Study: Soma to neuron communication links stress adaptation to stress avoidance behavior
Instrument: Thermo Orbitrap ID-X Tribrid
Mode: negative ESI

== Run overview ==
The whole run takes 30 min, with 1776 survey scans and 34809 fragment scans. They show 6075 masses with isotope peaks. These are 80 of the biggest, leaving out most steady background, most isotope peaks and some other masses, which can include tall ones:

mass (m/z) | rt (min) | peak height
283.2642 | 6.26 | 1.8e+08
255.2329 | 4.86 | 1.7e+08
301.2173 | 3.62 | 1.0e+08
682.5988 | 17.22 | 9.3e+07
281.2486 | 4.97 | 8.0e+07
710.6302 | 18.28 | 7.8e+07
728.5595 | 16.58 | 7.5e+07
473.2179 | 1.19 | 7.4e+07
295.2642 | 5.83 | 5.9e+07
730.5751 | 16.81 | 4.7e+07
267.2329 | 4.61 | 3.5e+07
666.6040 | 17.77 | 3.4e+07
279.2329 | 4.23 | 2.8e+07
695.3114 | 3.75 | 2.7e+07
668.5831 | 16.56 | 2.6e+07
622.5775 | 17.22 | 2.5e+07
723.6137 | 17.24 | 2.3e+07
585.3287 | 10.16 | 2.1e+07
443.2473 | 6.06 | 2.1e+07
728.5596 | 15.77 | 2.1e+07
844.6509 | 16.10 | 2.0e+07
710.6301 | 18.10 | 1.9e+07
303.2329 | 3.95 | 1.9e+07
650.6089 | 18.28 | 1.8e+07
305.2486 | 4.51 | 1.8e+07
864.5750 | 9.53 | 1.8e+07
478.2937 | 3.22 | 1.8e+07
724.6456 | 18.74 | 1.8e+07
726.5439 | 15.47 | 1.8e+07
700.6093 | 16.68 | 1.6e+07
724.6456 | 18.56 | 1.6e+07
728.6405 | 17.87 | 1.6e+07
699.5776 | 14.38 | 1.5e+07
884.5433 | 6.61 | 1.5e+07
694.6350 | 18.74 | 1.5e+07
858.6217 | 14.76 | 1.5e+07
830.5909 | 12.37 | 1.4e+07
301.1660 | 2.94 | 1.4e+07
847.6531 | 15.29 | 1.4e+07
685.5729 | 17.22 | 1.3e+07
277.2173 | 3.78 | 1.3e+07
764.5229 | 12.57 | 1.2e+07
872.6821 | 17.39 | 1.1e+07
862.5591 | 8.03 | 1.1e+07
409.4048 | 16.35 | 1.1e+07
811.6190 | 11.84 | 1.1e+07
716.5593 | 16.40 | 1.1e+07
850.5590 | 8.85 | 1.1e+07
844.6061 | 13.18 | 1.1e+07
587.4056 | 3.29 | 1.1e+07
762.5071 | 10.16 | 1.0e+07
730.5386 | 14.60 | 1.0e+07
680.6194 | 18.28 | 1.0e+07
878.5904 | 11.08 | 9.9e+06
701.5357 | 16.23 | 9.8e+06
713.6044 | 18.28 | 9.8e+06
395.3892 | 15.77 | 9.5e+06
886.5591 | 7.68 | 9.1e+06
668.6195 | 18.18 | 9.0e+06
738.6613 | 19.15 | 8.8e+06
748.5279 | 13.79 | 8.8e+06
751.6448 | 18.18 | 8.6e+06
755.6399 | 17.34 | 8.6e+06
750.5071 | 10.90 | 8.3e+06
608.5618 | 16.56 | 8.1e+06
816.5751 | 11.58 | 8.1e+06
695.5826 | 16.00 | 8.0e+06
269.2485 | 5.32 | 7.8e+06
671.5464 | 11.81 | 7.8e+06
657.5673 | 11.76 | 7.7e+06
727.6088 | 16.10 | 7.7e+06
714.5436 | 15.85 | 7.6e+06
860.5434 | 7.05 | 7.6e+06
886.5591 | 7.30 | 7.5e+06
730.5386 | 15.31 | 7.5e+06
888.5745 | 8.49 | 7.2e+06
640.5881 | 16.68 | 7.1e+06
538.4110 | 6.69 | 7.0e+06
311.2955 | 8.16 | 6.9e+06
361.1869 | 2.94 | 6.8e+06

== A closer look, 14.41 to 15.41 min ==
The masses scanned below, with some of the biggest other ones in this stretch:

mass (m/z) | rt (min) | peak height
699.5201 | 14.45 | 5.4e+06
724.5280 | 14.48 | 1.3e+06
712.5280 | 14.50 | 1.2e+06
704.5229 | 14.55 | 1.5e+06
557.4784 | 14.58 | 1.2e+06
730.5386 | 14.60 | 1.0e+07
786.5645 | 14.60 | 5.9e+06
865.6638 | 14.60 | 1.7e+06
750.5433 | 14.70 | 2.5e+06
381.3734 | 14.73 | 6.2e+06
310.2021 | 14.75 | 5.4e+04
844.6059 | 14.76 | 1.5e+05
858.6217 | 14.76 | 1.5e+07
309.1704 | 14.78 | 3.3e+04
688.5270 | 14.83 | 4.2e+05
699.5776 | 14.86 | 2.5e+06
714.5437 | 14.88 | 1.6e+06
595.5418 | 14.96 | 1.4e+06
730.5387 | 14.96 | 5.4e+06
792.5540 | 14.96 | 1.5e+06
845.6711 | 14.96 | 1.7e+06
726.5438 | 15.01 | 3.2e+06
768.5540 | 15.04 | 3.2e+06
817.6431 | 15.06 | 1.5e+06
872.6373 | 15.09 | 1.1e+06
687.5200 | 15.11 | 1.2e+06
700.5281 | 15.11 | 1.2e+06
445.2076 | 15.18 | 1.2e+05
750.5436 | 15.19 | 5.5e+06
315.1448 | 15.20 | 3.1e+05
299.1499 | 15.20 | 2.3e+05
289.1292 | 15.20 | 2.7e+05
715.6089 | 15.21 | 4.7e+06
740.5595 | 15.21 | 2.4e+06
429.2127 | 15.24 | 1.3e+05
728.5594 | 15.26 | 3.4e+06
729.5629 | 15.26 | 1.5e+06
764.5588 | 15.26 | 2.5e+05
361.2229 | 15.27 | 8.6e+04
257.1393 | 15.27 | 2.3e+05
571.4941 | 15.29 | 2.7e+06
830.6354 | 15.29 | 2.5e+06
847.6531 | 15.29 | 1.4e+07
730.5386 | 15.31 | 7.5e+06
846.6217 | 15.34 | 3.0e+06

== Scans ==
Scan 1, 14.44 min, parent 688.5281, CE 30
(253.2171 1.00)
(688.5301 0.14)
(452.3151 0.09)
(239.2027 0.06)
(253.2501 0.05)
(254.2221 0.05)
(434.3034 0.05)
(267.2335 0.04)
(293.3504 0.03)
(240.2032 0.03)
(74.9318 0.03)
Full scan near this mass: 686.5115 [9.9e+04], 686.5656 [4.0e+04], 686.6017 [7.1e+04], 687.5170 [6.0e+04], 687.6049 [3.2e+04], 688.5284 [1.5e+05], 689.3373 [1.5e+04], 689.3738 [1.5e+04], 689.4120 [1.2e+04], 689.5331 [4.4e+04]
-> Ion C38H75NO7P-, likely [M-H]- of C38H76NO7P; structure open. (p = 0.99).
Peak assignments: 253.2171 C16H29O2-; 434.3034 C22H45NO5P-; 452.3151 C22H47NO6P-; 688.5301 C38H75NO7P- precursor

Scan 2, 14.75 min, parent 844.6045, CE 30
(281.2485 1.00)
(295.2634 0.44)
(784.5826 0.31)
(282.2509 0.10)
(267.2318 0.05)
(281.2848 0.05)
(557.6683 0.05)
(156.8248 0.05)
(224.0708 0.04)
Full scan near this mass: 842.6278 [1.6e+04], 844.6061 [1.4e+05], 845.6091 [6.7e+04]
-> Level 3: PC 18:1_19:1 | C45H86NO8P | [M+HCOO]-.
Peak assignments: 224.0708 C14H10NO2-; 281.2485 C18H33O2-; 281.2848 C19H37O-; 295.2634 C19H35O2-

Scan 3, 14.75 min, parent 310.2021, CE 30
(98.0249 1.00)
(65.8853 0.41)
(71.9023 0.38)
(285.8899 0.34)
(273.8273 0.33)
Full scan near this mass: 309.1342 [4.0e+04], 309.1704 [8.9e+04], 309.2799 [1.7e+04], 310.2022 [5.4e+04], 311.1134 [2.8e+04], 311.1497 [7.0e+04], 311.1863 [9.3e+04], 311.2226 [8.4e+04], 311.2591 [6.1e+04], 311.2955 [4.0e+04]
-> Ion formula C17H28NO4-; adduct and structure open. Much of the strong signal is not assigned to this ion.

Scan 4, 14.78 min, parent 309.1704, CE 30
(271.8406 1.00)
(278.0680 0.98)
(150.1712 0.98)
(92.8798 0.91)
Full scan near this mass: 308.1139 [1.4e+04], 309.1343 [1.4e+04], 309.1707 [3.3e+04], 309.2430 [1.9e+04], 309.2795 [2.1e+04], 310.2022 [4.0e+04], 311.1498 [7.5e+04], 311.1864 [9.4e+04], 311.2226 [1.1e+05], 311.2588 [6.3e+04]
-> Best ion formula, uncertain: C17H25O5-. This ion alone may not settle the call. Much of the strong signal is not assigned to this ion. The spectrum may be mixed.

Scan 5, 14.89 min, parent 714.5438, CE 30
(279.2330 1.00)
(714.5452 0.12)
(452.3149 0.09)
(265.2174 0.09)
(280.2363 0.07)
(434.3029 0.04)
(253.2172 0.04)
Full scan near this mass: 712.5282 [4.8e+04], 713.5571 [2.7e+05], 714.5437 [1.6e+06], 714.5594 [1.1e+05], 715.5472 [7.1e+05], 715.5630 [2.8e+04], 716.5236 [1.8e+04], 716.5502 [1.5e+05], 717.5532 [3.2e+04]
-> Ion C40H77NO7P-, likely [M-H]- of C40H78NO7P; structure open. (p = 0.98). Likely class: Glycerophospholipids.
Peak assignments: 265.2174 C17H29O2-; 279.2330 C18H31O2-; 434.3029 C22H45NO5P-; 452.3149 C22H47NO6P-; 714.5452 C40H77NO7P- precursor

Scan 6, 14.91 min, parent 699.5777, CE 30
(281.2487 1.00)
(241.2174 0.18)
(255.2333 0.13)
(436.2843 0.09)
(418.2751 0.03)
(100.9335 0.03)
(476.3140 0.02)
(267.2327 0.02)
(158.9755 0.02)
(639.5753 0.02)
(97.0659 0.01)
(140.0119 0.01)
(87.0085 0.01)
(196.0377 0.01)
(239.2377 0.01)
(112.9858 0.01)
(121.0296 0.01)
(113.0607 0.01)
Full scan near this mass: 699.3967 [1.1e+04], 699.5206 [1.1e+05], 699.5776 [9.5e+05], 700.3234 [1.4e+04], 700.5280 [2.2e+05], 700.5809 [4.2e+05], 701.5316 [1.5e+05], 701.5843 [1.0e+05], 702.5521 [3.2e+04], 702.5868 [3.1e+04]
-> Formula only (level 4): ion C41H79O8-; adduct uncertain.
Peak assignments: 241.2174 C15H29O2-; 255.2333 C16H31O2-; 281.2487 C18H33O2-

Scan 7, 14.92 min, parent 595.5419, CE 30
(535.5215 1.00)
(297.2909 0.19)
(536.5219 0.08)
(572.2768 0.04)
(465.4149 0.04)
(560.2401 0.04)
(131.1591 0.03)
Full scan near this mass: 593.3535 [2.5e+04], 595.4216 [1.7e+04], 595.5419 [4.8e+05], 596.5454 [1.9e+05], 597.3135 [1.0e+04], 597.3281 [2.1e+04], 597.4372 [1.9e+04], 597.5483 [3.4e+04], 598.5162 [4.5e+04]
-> Ion C36H71N2O4-, likely [M+CH3COO]- of C34H68N2O2; structure open. (p = 0.93).
Peak assignments: 297.2909 C18H37N2O-; 535.5215 C34H67N2O2-
Ranked candidates for C34H68N2O2 [M+CH3COO]-: N-[2-(hexadecanoylamino)ethyl]hexadecanamide, CCCCCCCCCCCCCCCC(=O)NCCNC(=O)CCCCCCCCCCCCCCC (18%); N-[1-(hexadecanoylamino)ethyl]hexadecanamide, CCCCCCCCCCCCCCCC(=O)NC(C)NC(=O)CCCCCCCCCCCCCCC (5%); not listed (77%)

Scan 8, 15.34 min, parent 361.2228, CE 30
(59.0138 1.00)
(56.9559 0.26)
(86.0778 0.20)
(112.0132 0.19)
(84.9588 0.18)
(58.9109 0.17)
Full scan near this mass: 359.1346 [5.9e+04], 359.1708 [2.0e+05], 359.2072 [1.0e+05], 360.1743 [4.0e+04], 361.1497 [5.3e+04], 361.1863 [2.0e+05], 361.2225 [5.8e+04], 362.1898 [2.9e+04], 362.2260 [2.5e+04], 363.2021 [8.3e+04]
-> Ion formula C18H33O7-; adduct and structure open. A better scan would help confirm this. (p = 0.96) The spectrum may be mixed.
Peak assignments: 59.0138 C2H3O2-

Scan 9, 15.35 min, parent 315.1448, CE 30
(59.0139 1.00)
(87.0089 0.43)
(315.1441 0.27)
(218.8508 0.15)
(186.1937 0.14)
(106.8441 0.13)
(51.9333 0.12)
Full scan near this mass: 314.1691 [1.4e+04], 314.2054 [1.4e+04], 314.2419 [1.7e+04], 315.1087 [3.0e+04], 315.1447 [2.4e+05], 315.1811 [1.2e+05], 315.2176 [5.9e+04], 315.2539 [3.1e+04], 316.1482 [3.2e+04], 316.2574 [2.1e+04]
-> Ion formula C15H23O7-; adduct and structure open. A better scan would help confirm this. (p = 0.93).
Peak assignments: 59.0139 C2H3O2-; 87.0089 C3H3O3-; 315.1441 C15H23O7- precursor

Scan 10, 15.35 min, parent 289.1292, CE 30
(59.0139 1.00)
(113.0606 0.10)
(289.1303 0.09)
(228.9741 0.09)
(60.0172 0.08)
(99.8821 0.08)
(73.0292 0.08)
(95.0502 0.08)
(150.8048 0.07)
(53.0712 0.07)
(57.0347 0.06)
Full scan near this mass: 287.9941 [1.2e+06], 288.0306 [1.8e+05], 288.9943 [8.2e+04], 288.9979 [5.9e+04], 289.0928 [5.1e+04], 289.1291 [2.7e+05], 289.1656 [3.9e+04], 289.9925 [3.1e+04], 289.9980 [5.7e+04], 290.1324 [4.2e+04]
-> Best ion formula, uncertain: C13H21O7-. (p = 0.80).
Peak assignments: 57.0347 C3H5O-; 59.0139 C2H3O2-; 73.0292 C3H5O2-; 95.0502 C6H7O-; 113.0606 C6H9O2-; 289.1303 C13H21O7- precursor

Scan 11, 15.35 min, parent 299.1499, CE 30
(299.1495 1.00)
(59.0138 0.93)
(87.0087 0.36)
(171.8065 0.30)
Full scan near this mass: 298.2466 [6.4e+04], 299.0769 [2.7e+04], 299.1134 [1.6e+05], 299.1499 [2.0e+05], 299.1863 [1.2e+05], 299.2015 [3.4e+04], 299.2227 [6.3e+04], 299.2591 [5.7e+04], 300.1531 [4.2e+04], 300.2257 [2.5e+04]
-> Best ion formula, uncertain: C15H23O6-. (p = 0.64) The spectrum may be mixed.
Peak assignments: 59.0138 C2H3O2-; 87.0087 C3H3O3-; 299.1495 C15H23O6- precursor

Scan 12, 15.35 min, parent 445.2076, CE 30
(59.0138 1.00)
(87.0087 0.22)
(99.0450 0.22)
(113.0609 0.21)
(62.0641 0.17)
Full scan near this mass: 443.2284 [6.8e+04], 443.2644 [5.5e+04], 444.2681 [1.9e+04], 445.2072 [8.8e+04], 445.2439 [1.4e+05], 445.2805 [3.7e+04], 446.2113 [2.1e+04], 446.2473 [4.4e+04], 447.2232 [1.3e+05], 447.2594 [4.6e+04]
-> Best ion formula, uncertain: C21H33O10-. (p = 0.64) The spectrum may be mixed.
Peak assignments: 59.0138 C2H3O2-; 87.0087 C3H3O3-; 99.0450 C5H7O2-; 113.0609 C6H9O2-

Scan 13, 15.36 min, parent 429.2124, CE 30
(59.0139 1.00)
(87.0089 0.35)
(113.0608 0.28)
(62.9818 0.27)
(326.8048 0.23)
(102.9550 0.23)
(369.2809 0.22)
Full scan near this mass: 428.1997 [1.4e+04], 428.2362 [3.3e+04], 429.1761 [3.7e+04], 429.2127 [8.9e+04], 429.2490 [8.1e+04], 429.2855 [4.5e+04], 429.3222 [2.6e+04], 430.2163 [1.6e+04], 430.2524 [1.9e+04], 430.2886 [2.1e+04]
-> Best ion formula, uncertain: C21H33O9-. (p = 0.85) The spectrum may be mixed.
Peak assignments: 59.0139 C2H3O2-; 87.0089 C3H3O3-; 113.0608 C6H9O2-

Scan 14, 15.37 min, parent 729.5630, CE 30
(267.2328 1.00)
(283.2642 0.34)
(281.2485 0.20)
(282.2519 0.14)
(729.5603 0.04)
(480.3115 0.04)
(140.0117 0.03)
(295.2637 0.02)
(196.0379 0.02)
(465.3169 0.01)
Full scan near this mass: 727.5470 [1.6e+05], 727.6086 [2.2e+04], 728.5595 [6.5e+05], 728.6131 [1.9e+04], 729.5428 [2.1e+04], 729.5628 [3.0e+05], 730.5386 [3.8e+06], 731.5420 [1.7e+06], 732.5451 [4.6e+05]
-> Probably PE O-36:2, C41H80NO7P, as [M-H]-. The selected precursor is its M+1 isotope peak. (p = 0.90)

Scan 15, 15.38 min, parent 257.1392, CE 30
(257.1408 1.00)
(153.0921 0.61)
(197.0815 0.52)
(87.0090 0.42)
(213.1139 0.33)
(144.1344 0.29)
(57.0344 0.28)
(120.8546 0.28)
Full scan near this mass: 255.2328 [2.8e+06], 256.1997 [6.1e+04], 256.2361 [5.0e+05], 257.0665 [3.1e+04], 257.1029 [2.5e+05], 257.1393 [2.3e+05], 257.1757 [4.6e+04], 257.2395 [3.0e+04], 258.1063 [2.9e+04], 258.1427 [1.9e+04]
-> Best ion formula, uncertain: C13H21O5-. (p = 0.59) The spectrum may be mixed.
Peak assignments: 57.0344 C3H5O-; 87.0090 C3H3O3-; 153.0921 C9H13O2-; 197.0815 C10H13O4-; 213.1139 C11H17O4-; 257.1408 C13H21O5- precursor
Ranked candidates for C13H22O5 [M-H]-: propyl 6-(2-methyl-1,3-dioxolan-2-yl)-3-oxohexanoate, CCCOC(=O)CC(=O)CCCC1(C)OCCO1 (10%); not listed (90%)

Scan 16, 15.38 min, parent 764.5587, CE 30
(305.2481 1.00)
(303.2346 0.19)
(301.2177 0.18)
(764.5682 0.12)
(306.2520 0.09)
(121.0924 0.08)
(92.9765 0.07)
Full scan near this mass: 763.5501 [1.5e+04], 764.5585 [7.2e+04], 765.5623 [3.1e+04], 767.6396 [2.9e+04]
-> Ion C44H79NO7P-, likely [M-H]- of C44H80NO7P; structure open. (p = 0.80).
Peak assignments: 301.2177 C20H29O2-; 305.2481 C20H33O2-; 764.5682 C44H79NO7P- precursor

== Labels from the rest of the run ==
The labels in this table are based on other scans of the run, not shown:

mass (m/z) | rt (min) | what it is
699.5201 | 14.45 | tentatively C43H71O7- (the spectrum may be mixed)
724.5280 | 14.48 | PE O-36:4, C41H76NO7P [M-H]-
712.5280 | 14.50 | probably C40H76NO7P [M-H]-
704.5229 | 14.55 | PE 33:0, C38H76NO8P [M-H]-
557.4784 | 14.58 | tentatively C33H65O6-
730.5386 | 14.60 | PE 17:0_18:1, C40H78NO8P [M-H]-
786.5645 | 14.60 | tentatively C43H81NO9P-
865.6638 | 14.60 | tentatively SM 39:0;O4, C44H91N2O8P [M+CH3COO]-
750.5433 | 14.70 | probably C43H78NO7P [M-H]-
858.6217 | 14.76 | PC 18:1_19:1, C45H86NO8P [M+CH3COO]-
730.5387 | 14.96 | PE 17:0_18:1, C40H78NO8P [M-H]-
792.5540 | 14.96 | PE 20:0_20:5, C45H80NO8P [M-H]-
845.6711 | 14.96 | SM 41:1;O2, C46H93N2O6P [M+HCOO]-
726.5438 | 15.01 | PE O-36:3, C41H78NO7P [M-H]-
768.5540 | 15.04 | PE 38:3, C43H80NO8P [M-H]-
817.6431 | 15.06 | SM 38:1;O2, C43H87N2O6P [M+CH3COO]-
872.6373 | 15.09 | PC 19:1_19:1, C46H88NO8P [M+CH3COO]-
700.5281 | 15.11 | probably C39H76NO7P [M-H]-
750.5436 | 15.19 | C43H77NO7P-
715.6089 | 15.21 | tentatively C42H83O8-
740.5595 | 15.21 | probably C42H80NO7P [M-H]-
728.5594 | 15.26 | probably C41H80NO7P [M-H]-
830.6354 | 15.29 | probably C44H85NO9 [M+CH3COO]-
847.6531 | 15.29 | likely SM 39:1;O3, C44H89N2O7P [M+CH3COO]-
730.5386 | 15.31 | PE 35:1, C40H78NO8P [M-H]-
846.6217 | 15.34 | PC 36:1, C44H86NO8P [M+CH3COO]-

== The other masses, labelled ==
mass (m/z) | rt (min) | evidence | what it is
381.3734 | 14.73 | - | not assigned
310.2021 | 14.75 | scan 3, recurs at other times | probably C17H28NO4- (the spectrum may be mixed) (perhaps background, or a peak's tail)
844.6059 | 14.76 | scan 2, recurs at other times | PC 18:1_19:1, C45H86NO8P [M+HCOO]- (perhaps background, or a peak's tail)
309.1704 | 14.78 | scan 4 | tentatively C17H25O5- (the spectrum may be mixed)
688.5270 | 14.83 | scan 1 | probably C38H76NO7P [M-H]-
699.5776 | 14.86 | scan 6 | C41H79O8-
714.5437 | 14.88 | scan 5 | probably C40H78NO7P [M-H]-
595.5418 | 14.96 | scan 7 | probably C34H68N2O2 [M+CH3COO]-
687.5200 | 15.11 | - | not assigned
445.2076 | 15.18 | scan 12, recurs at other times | tentatively C21H33O10- (the spectrum may be mixed) (perhaps background, or a peak's tail)
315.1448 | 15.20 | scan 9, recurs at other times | probably C15H23O7- (perhaps background, or a peak's tail)
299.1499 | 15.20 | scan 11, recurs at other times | tentatively C15H23O6- (the spectrum may be mixed) (perhaps background, or a peak's tail)
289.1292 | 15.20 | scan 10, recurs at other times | tentatively C13H21O7- (perhaps background, or a peak's tail)
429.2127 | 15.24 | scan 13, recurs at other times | tentatively C21H33O9- (the spectrum may be mixed) (perhaps background, or a peak's tail)
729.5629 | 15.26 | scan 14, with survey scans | probably an isotope peak of 728.5594
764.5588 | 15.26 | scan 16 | probably C44H80NO7P [M-H]-
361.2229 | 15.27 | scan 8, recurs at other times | probably C18H33O7- (the spectrum may be mixed) (perhaps background, or a peak's tail)
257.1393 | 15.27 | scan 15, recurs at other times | tentatively C13H21O5- (the spectrum may be mixed) (perhaps background, or a peak's tail)
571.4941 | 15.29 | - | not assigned